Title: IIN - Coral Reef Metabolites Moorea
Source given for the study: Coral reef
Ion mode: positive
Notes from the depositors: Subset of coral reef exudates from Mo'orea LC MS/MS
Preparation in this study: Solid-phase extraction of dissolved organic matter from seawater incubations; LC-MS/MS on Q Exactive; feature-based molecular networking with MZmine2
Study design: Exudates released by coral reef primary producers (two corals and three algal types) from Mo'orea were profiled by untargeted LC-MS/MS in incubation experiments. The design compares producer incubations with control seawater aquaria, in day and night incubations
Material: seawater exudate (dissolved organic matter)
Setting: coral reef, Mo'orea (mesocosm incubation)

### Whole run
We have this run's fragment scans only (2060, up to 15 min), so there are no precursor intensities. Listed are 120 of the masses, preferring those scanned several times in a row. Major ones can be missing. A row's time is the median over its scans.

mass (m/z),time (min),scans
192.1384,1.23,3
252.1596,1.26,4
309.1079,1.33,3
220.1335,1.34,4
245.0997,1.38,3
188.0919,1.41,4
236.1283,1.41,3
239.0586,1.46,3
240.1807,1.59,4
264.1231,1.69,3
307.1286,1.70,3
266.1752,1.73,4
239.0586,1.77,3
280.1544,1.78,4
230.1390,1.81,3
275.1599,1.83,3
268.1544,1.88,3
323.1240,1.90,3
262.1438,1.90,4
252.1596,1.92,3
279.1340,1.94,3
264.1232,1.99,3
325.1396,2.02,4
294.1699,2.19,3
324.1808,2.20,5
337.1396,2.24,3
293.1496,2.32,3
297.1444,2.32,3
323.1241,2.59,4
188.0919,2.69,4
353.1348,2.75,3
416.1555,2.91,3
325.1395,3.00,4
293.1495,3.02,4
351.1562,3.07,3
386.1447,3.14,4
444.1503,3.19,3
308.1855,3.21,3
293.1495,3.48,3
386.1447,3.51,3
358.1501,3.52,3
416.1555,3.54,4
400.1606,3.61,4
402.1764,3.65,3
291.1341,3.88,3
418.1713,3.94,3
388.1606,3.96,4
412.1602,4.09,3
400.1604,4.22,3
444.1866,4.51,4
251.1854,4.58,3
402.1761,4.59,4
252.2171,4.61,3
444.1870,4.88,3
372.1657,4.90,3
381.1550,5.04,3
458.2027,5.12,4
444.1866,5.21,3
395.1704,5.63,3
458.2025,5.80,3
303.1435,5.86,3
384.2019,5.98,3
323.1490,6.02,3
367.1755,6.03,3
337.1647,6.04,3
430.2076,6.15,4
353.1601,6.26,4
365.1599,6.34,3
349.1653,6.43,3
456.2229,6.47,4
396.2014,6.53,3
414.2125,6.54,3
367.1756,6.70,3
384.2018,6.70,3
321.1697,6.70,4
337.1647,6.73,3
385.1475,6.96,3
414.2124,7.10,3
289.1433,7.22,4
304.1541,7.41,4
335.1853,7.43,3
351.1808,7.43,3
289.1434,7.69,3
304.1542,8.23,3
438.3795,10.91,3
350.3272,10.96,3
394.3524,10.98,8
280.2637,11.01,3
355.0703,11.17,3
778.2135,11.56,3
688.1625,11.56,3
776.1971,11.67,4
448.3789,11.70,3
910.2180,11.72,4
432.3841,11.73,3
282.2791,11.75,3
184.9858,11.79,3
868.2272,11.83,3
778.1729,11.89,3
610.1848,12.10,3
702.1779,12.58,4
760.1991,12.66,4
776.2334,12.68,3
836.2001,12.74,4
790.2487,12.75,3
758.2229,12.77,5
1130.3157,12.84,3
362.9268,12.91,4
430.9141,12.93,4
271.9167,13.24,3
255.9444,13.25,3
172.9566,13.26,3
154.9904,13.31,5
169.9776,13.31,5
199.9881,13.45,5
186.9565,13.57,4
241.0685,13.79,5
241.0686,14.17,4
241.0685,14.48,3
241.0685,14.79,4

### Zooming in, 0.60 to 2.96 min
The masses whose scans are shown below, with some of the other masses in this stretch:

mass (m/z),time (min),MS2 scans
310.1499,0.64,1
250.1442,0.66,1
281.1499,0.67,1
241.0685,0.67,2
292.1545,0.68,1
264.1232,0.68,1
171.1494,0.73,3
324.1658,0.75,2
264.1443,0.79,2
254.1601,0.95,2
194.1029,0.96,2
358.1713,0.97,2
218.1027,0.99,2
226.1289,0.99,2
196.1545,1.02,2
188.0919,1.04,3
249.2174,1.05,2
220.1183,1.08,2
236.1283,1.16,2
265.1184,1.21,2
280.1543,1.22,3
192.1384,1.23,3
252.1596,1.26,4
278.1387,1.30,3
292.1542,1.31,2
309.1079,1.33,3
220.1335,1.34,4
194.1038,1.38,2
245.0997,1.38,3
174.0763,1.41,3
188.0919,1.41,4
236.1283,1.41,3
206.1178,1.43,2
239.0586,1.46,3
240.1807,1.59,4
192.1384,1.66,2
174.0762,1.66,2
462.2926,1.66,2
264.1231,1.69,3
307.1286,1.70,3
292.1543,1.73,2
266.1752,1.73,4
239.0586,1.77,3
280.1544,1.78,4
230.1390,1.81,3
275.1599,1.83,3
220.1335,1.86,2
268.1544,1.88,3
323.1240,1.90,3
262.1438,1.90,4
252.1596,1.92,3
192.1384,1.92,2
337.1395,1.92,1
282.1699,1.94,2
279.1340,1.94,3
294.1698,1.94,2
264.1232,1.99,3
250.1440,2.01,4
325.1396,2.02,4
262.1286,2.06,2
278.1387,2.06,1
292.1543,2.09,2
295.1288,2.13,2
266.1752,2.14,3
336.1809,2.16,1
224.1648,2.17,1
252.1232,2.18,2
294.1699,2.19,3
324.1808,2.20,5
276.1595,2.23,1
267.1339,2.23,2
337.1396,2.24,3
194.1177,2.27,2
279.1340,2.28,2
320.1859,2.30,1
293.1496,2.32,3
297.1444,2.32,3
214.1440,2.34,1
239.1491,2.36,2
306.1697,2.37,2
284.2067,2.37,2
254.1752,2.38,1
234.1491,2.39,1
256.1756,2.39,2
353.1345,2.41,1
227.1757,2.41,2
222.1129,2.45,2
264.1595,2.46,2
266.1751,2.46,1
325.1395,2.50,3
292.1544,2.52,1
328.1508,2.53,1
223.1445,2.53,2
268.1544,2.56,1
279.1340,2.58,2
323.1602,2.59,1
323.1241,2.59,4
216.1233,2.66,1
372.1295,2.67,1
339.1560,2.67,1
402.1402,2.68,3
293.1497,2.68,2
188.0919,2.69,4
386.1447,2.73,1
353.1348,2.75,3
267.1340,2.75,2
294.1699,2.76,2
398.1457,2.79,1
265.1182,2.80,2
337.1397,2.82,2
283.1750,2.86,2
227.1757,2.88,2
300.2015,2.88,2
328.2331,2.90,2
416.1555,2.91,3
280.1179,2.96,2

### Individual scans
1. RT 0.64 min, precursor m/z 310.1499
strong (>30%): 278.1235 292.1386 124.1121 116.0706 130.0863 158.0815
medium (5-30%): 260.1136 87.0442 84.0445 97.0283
Ion formula C12H24NO8+; adduct and structure open.
Annotated peaks:
  292.1386 C12H22NO7+ loss of H2O
  278.1235 C11H20NO7+ loss of CH4O
  260.1136 C11H18NO6+
  158.0815 C7H12NO3+ loss of C5H12O5
  130.0863 C6H12NO2+ loss of C6H12O6
  124.1121 C8H14N+ loss of C4H10O8
  116.0706 C5H10NO2+ loss of C7H14O6
  97.0283 C5H5O2+
  87.0442 C4H7O2+
  84.0445 C4H6NO+

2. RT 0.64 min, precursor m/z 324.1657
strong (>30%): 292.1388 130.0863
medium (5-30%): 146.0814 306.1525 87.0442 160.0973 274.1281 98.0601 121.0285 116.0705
Ion formula C13H26NO8+; adduct and structure open.
Annotated peaks:
  292.1388 C12H22NO7+ loss of CH4O
  274.1281 C12H20NO6+
  160.0973 C7H14NO3+ loss of C6H12O5
  146.0814 C6H12NO3+ loss of C7H14O5
  130.0863 C6H12NO2+ loss of C7H14O6
  121.0285 C7H5O2+
  116.0705 C5H10NO2+
  98.0601 C5H8NO+
  87.0442 C4H7O2+

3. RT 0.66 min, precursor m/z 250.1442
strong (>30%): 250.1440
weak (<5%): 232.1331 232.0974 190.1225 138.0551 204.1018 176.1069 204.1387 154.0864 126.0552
Ion formula C14H20NO3+; adduct and structure open.
Annotated peaks:
  250.1440 C14H20NO3+ precursor
  232.1331 C14H18NO2+ loss of H2O
  204.1387 C13H18NO+ loss of CH2O2
  204.1018 C12H14NO2+ loss of C2H6O
  190.1225 C12H16NO+ loss of C2H4O2
  176.1069 C11H14NO+ loss of C3H6O2
  154.0864 C8H12NO2+ loss of C6H8O
  138.0551 C7H8NO2+ loss of C7H12O
  126.0552 C6H8NO2+ loss of C8H12O

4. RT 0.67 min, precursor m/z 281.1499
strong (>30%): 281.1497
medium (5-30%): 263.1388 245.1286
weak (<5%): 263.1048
Ion formula C14H21N2O4+; adduct and structure open.
Ranked candidates for C14H20N2O4 [M+H]+:
  NCCCC(NC(Cc1ccccc1)C(=O)O)C(=O)O: 8%
  2,5-bis(propylamino)terephthalic acid, CCCNc1cc(C(=O)O)c(NCCC)cc1C(=O)O: 8%
  something else: 84%
Annotated peaks:
  281.1497 C14H21N2O4+ precursor
  263.1388 C14H19N2O3+ loss of H2O
  245.1286 C14H17N2O2+ loss of 2 H2O

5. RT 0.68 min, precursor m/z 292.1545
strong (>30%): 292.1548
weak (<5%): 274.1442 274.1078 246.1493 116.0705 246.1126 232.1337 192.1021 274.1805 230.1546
Ion formula C16H22NO4+; adduct and structure open.
Annotated peaks:
  292.1548 C16H22NO4+ precursor
  274.1442 C16H20NO3+ loss of H2O
  246.1493 C15H20NO2+ loss of CH2O2
  246.1126 C14H16NO3+ loss of C2H6O
  232.1337 C14H18NO2+ loss of C2H4O2
  230.1546 C15H20NO+ loss of CH2O3
  192.1021 C11H14NO2+ loss of C5H8O2
  116.0705 C5H10NO2+ loss of C11H12O2

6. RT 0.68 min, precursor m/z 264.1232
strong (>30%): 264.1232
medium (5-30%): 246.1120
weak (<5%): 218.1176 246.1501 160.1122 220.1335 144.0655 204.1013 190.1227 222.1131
Ion formula C14H18NO4+; adduct and structure open.
Annotated peaks:
  264.1232 C14H18NO4+ precursor
  246.1120 C14H16NO3+ loss of H2O
  222.1131 C12H16NO3+ loss of C2H2O
  220.1335 C13H18NO2+ loss of CO2
  218.1176 C13H16NO2+ loss of CH2O2
  204.1013 C12H14NO2+ loss of C2H4O2
  190.1227 C12H16NO+ loss of C2H2O3
  160.1122 C11H14N+ loss of C3H4O4
  144.0655 C6H10NO3+ loss of C8H8O

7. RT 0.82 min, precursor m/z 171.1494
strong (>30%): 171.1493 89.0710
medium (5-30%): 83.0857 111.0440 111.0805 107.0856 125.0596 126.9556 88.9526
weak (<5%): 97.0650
Ion C9H19N2O+, likely [M+H]+ of C9H18N2O; structure open.
Annotated peaks:
  171.1493 C9H19N2O+ precursor
  111.0805 C7H11O+ loss of C2H8N2
  107.0856 C8H11+
  97.0650 C6H9O+ loss of C3H10N2
  89.0710 C3H9N2O+ loss of C6H10
  83.0857 C6H11+ loss of C3H8N2O

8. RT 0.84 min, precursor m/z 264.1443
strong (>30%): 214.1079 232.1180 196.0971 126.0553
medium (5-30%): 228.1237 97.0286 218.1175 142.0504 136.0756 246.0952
Ion C11H22NO6+, likely [M+H]+ of C11H21NO6; structure open.
Annotated peaks:
  232.1180 C10H18NO5+ loss of CH4O
  228.1237 C11H18NO4+ loss of 2 H2O
  214.1079 C10H16NO4+
  196.0971 C10H14NO3+
  142.0504 C6H8NO3+
  136.0756 C8H10NO+
  126.0553 C6H8NO2+
  97.0286 C5H5O2+

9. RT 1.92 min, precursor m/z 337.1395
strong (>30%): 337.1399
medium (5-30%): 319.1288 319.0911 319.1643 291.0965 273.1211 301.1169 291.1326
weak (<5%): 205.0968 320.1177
Ion C16H21N2O6+, likely [M+H]+ of C16H20N2O6; structure open.
Annotated peaks:
  337.1399 C16H21N2O6+ precursor
  319.1288 C16H19N2O5+ loss of H2O
  273.1211 C12H19NO6+•
  205.0968 C11H13N2O2+ loss of C5H8O4

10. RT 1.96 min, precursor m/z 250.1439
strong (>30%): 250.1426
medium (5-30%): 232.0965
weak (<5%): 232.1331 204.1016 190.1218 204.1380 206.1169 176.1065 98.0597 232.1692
Ion formula C14H20NO3+; adduct and structure open.
Annotated peaks:
  250.1426 C14H20NO3+ precursor
  232.1331 C14H18NO2+ loss of H2O
  206.1169 C12H16NO2+ loss of C2H4O
  204.1380 C13H18NO+ loss of CH2O2
  204.1016 C12H14NO2+ loss of C2H6O
  190.1218 C12H16NO+ loss of C2H4O2
  176.1065 C11H14NO+ loss of C3H6O2
  98.0597 C5H8NO+ loss of C9H12O2

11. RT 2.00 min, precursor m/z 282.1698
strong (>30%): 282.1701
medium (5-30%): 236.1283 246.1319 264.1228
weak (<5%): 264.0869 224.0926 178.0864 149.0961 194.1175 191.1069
Ion C15H24NO4+, likely [M+H]+ of C15H23NO4; structure open.
Annotated peaks:
  282.1701 C15H24NO4+ precursor
  236.1283 C13H18NO3+ loss of C2H6O
  224.0926 C11H14NO4+ loss of C4H10
  194.1175 C11H16NO2+ loss of C4H8O2
  191.1069 C12H15O2+ loss of C3H9NO2
  178.0864 C10H12NO2+ loss of C5H12O2
  149.0961 C10H13O+ loss of C5H11NO3

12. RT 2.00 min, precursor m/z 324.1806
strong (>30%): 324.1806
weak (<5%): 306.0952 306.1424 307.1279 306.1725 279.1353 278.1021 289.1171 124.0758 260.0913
Ion formula probably C17H26NO5+. This spectrum alone may not be enough to confirm it.

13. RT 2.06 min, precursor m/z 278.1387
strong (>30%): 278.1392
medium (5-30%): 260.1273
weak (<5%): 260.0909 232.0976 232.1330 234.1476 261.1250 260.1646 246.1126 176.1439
Ion C15H20NO4+, likely [M+H]+ of C15H19NO4; structure open.
Annotated peaks:
  278.1392 C15H20NO4+ precursor
  260.1273 C15H18NO3+ loss of H2O
  246.1126 C14H16NO3+ loss of CH4O
  232.1330 C14H18NO2+ loss of CH2O2
  232.0976 C13H14NO3+ loss of C2H6O
  176.1439 C12H18N+ loss of C3H2O4

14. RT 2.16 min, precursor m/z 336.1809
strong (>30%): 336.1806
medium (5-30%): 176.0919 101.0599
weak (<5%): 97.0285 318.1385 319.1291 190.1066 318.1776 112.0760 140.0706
Ion formula probably C18H26NO5+. This spectrum alone may not be enough to confirm it.
Annotated peaks:
  336.1806 C18H26NO5+ precursor
  190.1066 C8H16NO4+ loss of C10H10O
  176.0919 C7H14NO4+ loss of C11H12O
  101.0599 C5H9O2+
  97.0285 C5H5O2+

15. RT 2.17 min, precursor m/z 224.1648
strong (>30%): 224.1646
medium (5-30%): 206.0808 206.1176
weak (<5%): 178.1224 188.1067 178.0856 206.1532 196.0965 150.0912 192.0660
Ion formula probably C13H22NO2+.

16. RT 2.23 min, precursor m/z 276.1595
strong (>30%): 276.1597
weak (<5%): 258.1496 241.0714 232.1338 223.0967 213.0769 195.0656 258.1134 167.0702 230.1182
Ion formula C16H22NO3+; adduct and structure open.
Annotated peaks:
  276.1597 C16H22NO3+ precursor
  258.1496 C16H20NO2+ loss of H2O
  232.1338 C14H18NO2+ loss of C2H4O
  230.1182 C14H16NO2+ loss of C2H6O
  167.0702 C9H11O3+ loss of C7H11N

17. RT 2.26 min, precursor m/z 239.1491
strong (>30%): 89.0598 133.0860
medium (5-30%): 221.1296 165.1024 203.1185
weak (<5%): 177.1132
[M+H]+ of C10H22O6, probably pentaethylene glycol, OCCOCCOCCOCCOCCO. Class: Organooxygen compounds.
Ranked candidates for C10H22O6 [M+H]+:
  pentaethylene glycol, OCCOCCOCCOCCOCCO: 81%
  something else: 19%
Annotated peaks:
  177.1132 C8H17O4+ loss of C2H6O2
  133.0860 C6H13O3+ loss of C4H10O3
  89.0598 C4H9O2+ loss of C6H14O4

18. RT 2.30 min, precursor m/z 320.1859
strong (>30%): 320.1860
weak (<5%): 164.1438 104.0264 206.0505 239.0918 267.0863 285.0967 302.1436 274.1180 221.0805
Ion formula probably C18H26NO4+. This scan alone may not settle the call.

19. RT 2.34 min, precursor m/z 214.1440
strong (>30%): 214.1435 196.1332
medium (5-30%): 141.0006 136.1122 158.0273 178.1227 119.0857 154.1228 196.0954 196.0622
Ion C11H20NO3+, likely [M+H]+ of C11H19NO3; structure open.
Annotated peaks:
  214.1435 C11H20NO3+ precursor
  196.1332 C11H18NO2+ loss of H2O
  178.1227 C11H16NO+ loss of 2 H2O
  154.1228 C9H16NO+ loss of C2H4O2
  136.1122 C9H14N+ loss of C2H6O3
  119.0857 C9H11+

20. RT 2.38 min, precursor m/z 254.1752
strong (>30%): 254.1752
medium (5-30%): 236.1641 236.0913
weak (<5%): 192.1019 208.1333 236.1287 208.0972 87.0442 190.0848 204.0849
Ion C14H24NO3+, likely [M+H]+ of C14H23NO3; structure open.
Annotated peaks:
  254.1752 C14H24NO3+ precursor
  236.1641 C14H22NO2+ loss of H2O
  208.1333 C12H18NO2+ loss of C2H6O
  192.1019 C11H14NO2+
  87.0442 C4H7O2+ loss of C10H17NO

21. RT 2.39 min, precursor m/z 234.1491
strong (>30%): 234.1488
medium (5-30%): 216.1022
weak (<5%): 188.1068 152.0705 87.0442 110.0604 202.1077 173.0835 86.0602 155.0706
Ion formula C14H20NO2+; adduct and structure open.

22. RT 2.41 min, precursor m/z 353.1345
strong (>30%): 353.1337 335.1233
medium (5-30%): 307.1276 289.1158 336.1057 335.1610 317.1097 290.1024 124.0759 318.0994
Ion formula probably C16H21N2O7+.
Annotated peaks:
  353.1337 C16H21N2O7+ precursor
  335.1233 C16H19N2O6+ loss of H2O
  290.1024 C15H16NO5+ loss of CH5NO2
  289.1158 C12H19NO7+•
  124.0759 C7H10NO+

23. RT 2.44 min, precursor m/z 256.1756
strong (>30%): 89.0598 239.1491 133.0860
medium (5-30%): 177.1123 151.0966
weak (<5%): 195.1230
Appears at about the same time as scan 17, and together they fit one molecule, C10H22O6, as [M+H]+ there and [M+NH4]+ here. C10H22O6, seen as [M+NH4]+; assigned to pentaethylene glycol, OCCOCCOCCOCCOCCO. Class: Organooxygen compounds.
Ranked candidates for C10H22O6 [M+NH4]+:
  pentaethylene glycol, OCCOCCOCCOCCOCCO: 91%
  something else: 9%
Annotated peaks:
  239.1491 C10H23O6+ loss of NH3
  195.1230 C8H19O5+ loss of C2H7NO
  177.1123 C8H17O4+
  151.0966 C6H15O4+ loss of C4H11NO2
  133.0860 C6H13O3+
  89.0598 C4H9O2+

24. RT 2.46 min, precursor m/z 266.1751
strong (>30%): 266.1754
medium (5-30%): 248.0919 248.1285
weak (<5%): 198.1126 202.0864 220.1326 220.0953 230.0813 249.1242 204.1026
Ion formula C15H24NO3+; adduct and structure open.

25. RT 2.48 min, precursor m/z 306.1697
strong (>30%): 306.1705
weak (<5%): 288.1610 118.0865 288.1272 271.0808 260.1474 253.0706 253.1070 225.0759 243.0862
Ion formula probably C17H24NO4+.

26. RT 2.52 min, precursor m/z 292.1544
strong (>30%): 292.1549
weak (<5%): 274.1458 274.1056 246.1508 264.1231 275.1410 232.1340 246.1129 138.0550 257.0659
Ion formula probably C16H22NO4+.
Ranked candidates for C16H21NO4 [M+H]+:
  4-cyano-4-(3,4-dimethoxyphenyl)-5-methylhexanoic acid, COc1ccc(C(C#N)(CCC(=O)O)C(C)C)cc1OC: 15%
  something else: 85%
Annotated peaks:
  292.1549 C16H22NO4+ precursor
  264.1231 C14H18NO4+ loss of C2H4
  246.1129 C14H16NO3+ loss of C2H6O
  232.1340 C14H18NO2+ loss of C2H4O2
  138.0550 C7H8NO2+ loss of C9H14O2

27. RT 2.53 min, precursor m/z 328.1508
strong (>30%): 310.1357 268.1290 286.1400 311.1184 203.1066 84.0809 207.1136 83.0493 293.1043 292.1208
Neutral losses: C2H2O to 286.1400, C2H4O2 to 268.1290. Fragments with one fitting formula: 84.0809 C5H10N+, 83.0493 C5H7O+.

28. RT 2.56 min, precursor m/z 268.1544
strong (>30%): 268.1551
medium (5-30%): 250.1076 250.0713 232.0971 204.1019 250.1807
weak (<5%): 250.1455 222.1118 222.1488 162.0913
Ion formula C14H22NO4+; adduct and structure open.

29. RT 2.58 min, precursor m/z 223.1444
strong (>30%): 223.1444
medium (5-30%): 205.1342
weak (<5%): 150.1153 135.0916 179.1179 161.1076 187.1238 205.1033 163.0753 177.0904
Ion formula C12H19N2O2+; adduct and structure open.
Annotated peaks:
  223.1444 C12H19N2O2+ precursor
  205.1342 C12H17N2O+ loss of H2O
  187.1238 C12H15N2+ loss of 2 H2O
  179.1179 C10H15N2O+ loss of C2H4O
  177.0904 C11H13O2+ loss of CH6N2
  163.0753 C10H11O2+ loss of C2H8N2
  161.1076 C10H13N2+ loss of C2H6O2
  150.1153 C9H14N2+•
  135.0916 C8H11N2+ loss of C4H8O2

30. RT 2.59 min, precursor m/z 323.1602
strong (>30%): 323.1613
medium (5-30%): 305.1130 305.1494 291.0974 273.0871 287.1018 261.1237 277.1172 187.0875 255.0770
Ion formula probably C16H23N2O5+. This spectrum alone may not be enough to confirm it.

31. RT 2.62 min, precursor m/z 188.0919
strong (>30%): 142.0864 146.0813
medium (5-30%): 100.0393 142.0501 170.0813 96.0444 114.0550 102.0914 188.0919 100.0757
Ion C8H14NO4+, likely [M+H]+ of C8H13NO4; structure open.
Annotated peaks:
  188.0919 C8H14NO4+ precursor
  170.0813 C8H12NO3+ loss of H2O
  146.0813 C6H12NO3+ loss of C2H2O
  142.0864 C7H12NO2+ loss of CH2O2
  142.0501 C6H8NO3+ loss of C2H6O
  114.0550 C5H8NO2+ loss of C3H6O2
  102.0914 C5H12NO+ loss of C3H2O3
  100.0757 C5H10NO+ loss of C3H4O3
  100.0393 C4H6NO2+ loss of C4H8O2
  96.0444 C5H6NO+ loss of C3H8O3

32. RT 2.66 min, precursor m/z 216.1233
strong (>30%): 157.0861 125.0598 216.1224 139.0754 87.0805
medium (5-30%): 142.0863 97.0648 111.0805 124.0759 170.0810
Ion formula C10H18NO4+; adduct and structure open.
Annotated peaks:
  216.1224 C10H18NO4+ precursor
  170.0810 C8H12NO3+ loss of C2H6O
  157.0861 C8H13O3+ loss of C2H5NO
  142.0863 C7H12NO2+ loss of C3H6O2
  139.0754 C8H11O2+ loss of C2H7NO2
  125.0598 C7H9O2+ loss of C3H9NO2
  124.0759 C7H10NO+ loss of C3H8O3
  111.0805 C7H11O+ loss of C3H7NO3
  97.0648 C6H9O+ loss of C4H9NO3
  87.0805 C5H11O+ loss of C5H7NO3

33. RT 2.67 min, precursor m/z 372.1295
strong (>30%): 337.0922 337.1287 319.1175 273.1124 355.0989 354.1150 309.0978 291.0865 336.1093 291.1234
Ion formula C16H22NO9+; adduct and structure open.
Annotated peaks:
  337.0922 C16H17O8+ loss of H2O + NH3
  309.0978 C15H17O7+ loss of CH5NO2
  291.0865 C15H15O6+

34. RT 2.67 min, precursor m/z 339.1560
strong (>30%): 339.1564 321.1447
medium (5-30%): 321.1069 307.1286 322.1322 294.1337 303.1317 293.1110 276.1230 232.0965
Ion formula C16H23N2O6+; adduct and structure open.
Ranked candidates for C16H22N2O6 [M+H]+:
  Pyriferine b, C=C1CCC(OC)C(=O)C1=C(O)C1(C)NC(=O)CCC(N)C(=O)O1: 12%
  something else: 88%
Annotated peaks:
  339.1564 C16H23N2O6+ precursor
  321.1447 C16H21N2O5+ loss of H2O
  307.1286 C15H19N2O5+ loss of CH4O
  294.1337 C15H20NO5+ loss of CH3NO
  276.1230 C15H18NO4+ loss of CH5NO2
  232.0965 C13H14NO3+ loss of C3H9NO3

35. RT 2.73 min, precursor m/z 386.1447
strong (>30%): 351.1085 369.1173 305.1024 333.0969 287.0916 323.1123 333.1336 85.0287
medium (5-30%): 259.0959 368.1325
Ion formula C17H24NO9+; adduct and structure open.
Annotated peaks:
  369.1173 C17H21O9+ loss of NH3
  351.1085 C17H19O8+ loss of H2O + NH3
  333.0969 C17H17O7+ loss of 2 H2O + NH3
  323.1123 C16H19O7+ loss of CH5NO2
  305.1024 C16H17O6+
  287.0916 C16H15O5+
  259.0959 C15H15O4+
  85.0287 C4H5O2+

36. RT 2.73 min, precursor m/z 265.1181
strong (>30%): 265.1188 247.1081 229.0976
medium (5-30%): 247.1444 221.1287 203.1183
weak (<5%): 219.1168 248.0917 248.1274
Ion formula C13H17N2O4+; adduct and structure open.
Annotated peaks:
  265.1188 C13H17N2O4+ precursor
  248.0917 C13H14NO4+ loss of NH3
  247.1081 C13H15N2O3+ loss of H2O
  229.0976 C13H13N2O2+ loss of 2 H2O
  221.1287 C12H17N2O2+ loss of CO2
  203.1183 C12H15N2O+ loss of CH2O3

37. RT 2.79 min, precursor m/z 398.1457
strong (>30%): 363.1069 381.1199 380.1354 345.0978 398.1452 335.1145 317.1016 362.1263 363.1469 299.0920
Ion formula C18H24NO9+; adduct and structure open.
Annotated peaks:
  398.1452 C18H24NO9+ precursor
  380.1354 C18H22NO8+ loss of H2O
  363.1069 C18H19O8+ loss of H2O + NH3
  345.0978 C18H17O7+ loss of 2 H2O + NH3
  317.1016 C17H17O6+
  299.0920 C17H15O5+

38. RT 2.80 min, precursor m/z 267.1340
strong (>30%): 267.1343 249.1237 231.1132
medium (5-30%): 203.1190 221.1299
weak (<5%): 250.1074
Ion C13H19N2O4+, likely [M+H]+ of C13H18N2O4; structure open.
Annotated peaks:
  267.1343 C13H19N2O4+ precursor
  250.1074 C13H16NO4+ loss of NH3
  249.1237 C13H17N2O3+ loss of H2O
  231.1132 C13H15N2O2+ loss of 2 H2O
  203.1190 C12H15N2O+ loss of CH2O2 + H2O

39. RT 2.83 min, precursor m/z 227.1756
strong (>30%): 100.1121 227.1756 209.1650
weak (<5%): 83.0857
Ion formula C12H23N2O2+; adduct and structure open.
Annotated peaks:
  227.1756 C12H23N2O2+ precursor
  209.1650 C12H21N2O+ loss of H2O
  100.1121 C6H14N+ loss of C6H9NO2
  83.0857 C6H11+ loss of C6H12N2O2

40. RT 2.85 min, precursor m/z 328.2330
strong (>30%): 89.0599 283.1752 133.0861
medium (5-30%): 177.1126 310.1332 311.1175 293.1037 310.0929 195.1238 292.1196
Ion C14H34NO7+, likely [M+NH4]+ of C14H30O7; structure open. Class: Organooxygen compounds.
Annotated peaks:
  283.1752 C12H27O7+ loss of C2H7N
  195.1238 C8H19O5+ loss of C6H15NO2
  177.1126 C8H17O4+
  133.0861 C6H13O3+
  89.0599 C4H9O2+

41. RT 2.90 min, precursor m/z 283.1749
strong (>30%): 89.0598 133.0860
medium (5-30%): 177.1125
Putatively Hexaethylene glycol (C12H26O7, [M+H]+): OCCOCCOCCOCCOCCOCCO. Class: Organic oxygen compounds / Organooxygen compounds.
Annotated peaks:
  177.1125 C8H17O4+ loss of C4H10O3
  133.0860 C6H13O3+ loss of C6H14O4
  89.0598 C4H9O2+ loss of C8H18O5

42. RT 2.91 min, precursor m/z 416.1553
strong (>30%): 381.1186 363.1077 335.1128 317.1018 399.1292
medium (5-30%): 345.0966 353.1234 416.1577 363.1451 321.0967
Ion C18H26NO10+, likely [M+NH4]+ of C18H22O10; structure open.
Annotated peaks:
  416.1577 C18H26NO10+ precursor
  399.1292 C18H23O10+ loss of NH3
  381.1186 C18H21O9+ loss of H2O + NH3
  363.1077 C18H19O8+ loss of 2 H2O + NH3
  353.1234 C17H21O8+ loss of CH5NO2
  345.0966 C18H17O7+
  335.1128 C17H19O7+
  321.0967 C16H17O7+
  317.1018 C17H17O6+

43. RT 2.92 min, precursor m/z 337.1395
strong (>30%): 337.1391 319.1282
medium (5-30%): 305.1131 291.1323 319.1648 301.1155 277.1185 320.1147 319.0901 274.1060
Ion formula C16H21N2O6+; adduct and structure open.
Annotated peaks:
  337.1391 C16H21N2O6+ precursor
  319.1282 C16H19N2O5+ loss of H2O
  305.1131 C15H17N2O5+ loss of CH4O
  277.1185 C14H17N2O4+ loss of C2H4O2

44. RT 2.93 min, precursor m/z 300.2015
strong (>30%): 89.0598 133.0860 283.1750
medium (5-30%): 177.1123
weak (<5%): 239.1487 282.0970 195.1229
Elutes with scan 41, and together they fit one molecule, C12H26O7, as [M+H]+ there and [M+NH4]+ here. C12H26O7, seen as [M+NH4]+; assigned to Hexaethylene glycol, OCCOCCOCCOCCOCCOCCO. Class: Organooxygen compounds.
Ranked candidates for C12H26O7 [M+NH4]+:
  Hexaethylene glycol, OCCOCCOCCOCCOCCOCCO: 95%
  something else: 5%
Annotated peaks:
  283.1750 C12H27O7+ loss of NH3
  239.1487 C10H23O6+ loss of C2H7NO
  195.1229 C8H19O5+ loss of C4H11NO2
  133.0860 C6H13O3+
  89.0598 C4H9O2+

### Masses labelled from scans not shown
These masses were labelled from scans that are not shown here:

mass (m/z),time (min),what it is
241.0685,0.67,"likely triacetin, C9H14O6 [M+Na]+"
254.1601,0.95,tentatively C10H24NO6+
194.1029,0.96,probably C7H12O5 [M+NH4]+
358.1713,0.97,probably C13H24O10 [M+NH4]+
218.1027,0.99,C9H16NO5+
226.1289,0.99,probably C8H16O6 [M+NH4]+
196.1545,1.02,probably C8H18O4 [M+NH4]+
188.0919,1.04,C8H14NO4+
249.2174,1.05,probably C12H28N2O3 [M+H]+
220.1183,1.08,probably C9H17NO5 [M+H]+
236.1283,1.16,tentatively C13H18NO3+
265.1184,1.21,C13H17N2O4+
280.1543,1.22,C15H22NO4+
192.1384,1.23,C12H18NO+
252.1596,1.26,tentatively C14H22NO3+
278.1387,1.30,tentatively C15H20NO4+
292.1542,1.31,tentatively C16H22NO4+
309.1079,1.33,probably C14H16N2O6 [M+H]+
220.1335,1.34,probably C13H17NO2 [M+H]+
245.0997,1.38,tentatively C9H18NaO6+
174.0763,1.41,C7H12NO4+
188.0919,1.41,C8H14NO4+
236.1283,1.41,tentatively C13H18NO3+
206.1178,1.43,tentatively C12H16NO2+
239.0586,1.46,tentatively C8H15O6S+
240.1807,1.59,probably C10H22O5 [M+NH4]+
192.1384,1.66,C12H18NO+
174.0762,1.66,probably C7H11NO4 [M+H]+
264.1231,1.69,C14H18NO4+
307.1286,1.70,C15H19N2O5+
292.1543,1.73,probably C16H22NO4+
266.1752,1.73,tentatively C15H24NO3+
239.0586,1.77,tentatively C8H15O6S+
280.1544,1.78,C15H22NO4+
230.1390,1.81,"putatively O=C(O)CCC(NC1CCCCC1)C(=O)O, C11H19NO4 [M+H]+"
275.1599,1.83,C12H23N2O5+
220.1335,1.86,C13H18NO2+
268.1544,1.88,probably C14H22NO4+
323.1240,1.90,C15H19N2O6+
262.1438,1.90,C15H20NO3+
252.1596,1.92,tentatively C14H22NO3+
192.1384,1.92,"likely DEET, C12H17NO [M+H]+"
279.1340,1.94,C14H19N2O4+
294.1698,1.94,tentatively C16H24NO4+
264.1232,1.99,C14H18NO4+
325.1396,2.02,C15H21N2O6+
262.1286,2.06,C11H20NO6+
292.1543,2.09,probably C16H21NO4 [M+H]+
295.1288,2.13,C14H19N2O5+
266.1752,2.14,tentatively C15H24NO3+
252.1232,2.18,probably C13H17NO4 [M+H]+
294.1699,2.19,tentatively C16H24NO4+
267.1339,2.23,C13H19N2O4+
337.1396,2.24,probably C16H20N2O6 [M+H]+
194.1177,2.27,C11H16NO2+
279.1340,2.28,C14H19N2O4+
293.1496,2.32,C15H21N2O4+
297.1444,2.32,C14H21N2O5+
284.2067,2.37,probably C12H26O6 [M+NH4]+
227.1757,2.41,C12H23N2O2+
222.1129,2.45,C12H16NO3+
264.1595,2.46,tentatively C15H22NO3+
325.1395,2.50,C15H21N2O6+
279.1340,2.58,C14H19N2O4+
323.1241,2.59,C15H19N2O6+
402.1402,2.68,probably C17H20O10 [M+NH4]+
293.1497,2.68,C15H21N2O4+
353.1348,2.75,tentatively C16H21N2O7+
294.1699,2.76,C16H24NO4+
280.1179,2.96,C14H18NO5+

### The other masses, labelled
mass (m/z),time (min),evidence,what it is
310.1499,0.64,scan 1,C12H24NO8+
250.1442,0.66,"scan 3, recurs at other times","C14H20NO3+ (perhaps background, or a peak's tail)"
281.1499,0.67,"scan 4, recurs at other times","C14H21N2O4+ (perhaps background, or a peak's tail)"
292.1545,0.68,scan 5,C16H22NO4+
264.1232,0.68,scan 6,C14H18NO4+
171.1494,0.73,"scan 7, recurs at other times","probably C9H18N2O [M+H]+ (perhaps background, or a peak's tail)"
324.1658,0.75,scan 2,C13H26NO8+
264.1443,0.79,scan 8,probably C11H21NO6 [M+H]+
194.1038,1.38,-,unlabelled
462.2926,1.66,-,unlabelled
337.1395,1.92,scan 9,probably C16H20N2O6 [M+H]+
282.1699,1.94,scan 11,probably C15H23NO4 [M+H]+
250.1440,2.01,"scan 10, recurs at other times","C14H20NO3+ (perhaps background, or a peak's tail)"
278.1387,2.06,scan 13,probably C15H19NO4 [M+H]+
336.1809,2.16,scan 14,tentatively C18H26NO5+
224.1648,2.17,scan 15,tentatively C13H22NO2+
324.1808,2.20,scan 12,tentatively C17H26NO5+
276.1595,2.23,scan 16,C16H22NO3+
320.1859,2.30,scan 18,tentatively C18H26NO4+
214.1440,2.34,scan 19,probably C11H19NO3 [M+H]+
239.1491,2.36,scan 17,"likely pentaethylene glycol, C10H22O6 [M+H]+, usually a lab contaminant"
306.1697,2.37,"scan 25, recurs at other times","tentatively C17H24NO4+ (perhaps background, or a peak's tail)"
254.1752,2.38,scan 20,probably C14H23NO3 [M+H]+
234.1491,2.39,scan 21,probably C14H20NO2+
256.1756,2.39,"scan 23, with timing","probably [M+NH4]+ of the molecule that gives 239.1491 (likely pentaethylene glycol), usually a lab contaminant"
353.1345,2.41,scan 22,tentatively C16H21N2O7+
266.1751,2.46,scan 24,probably C15H24NO3+
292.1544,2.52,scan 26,tentatively C16H22NO4+
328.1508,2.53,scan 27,unlabelled
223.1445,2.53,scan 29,C12H19N2O2+
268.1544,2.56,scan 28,probably C14H22NO4+
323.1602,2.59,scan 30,tentatively C16H23N2O5+
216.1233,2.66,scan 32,C10H18NO4+
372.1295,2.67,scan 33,C16H22NO9+
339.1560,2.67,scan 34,C16H23N2O6+
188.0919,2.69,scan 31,probably C8H13NO4 [M+H]+
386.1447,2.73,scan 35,C17H24NO9+
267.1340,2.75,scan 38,probably C13H18N2O4 [M+H]+
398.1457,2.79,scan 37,C18H24NO9+
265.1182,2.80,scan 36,C13H17N2O4+
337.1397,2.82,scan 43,C16H21N2O6+
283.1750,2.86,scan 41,"putatively Hexaethylene glycol, C12H26O7 [M+H]+, usually a lab contaminant"
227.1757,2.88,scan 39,C12H23N2O2+
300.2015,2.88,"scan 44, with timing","probably [M+NH4]+ of the molecule that gives 283.1750 (putatively Hexaethylene glycol), usually a lab contaminant"
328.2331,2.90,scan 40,"probably C14H30O7 [M+NH4]+, in a PEG-type series, so probably a contaminant"
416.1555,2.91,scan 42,probably C18H22O10 [M+NH4]+

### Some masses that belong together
- At 2.36 min, 2 masses probably come from one molecule, likely pentaethylene glycol (C10H22O6), usually a lab contaminant: 239.1491 [M+H]+ and 256.1756 [M+NH4]+.
- At 2.86 min, 2 masses probably come from one molecule, putatively Hexaethylene glycol (C12H26O7), usually a lab contaminant: 283.1750 [M+H]+ and 300.2015 [M+NH4]+.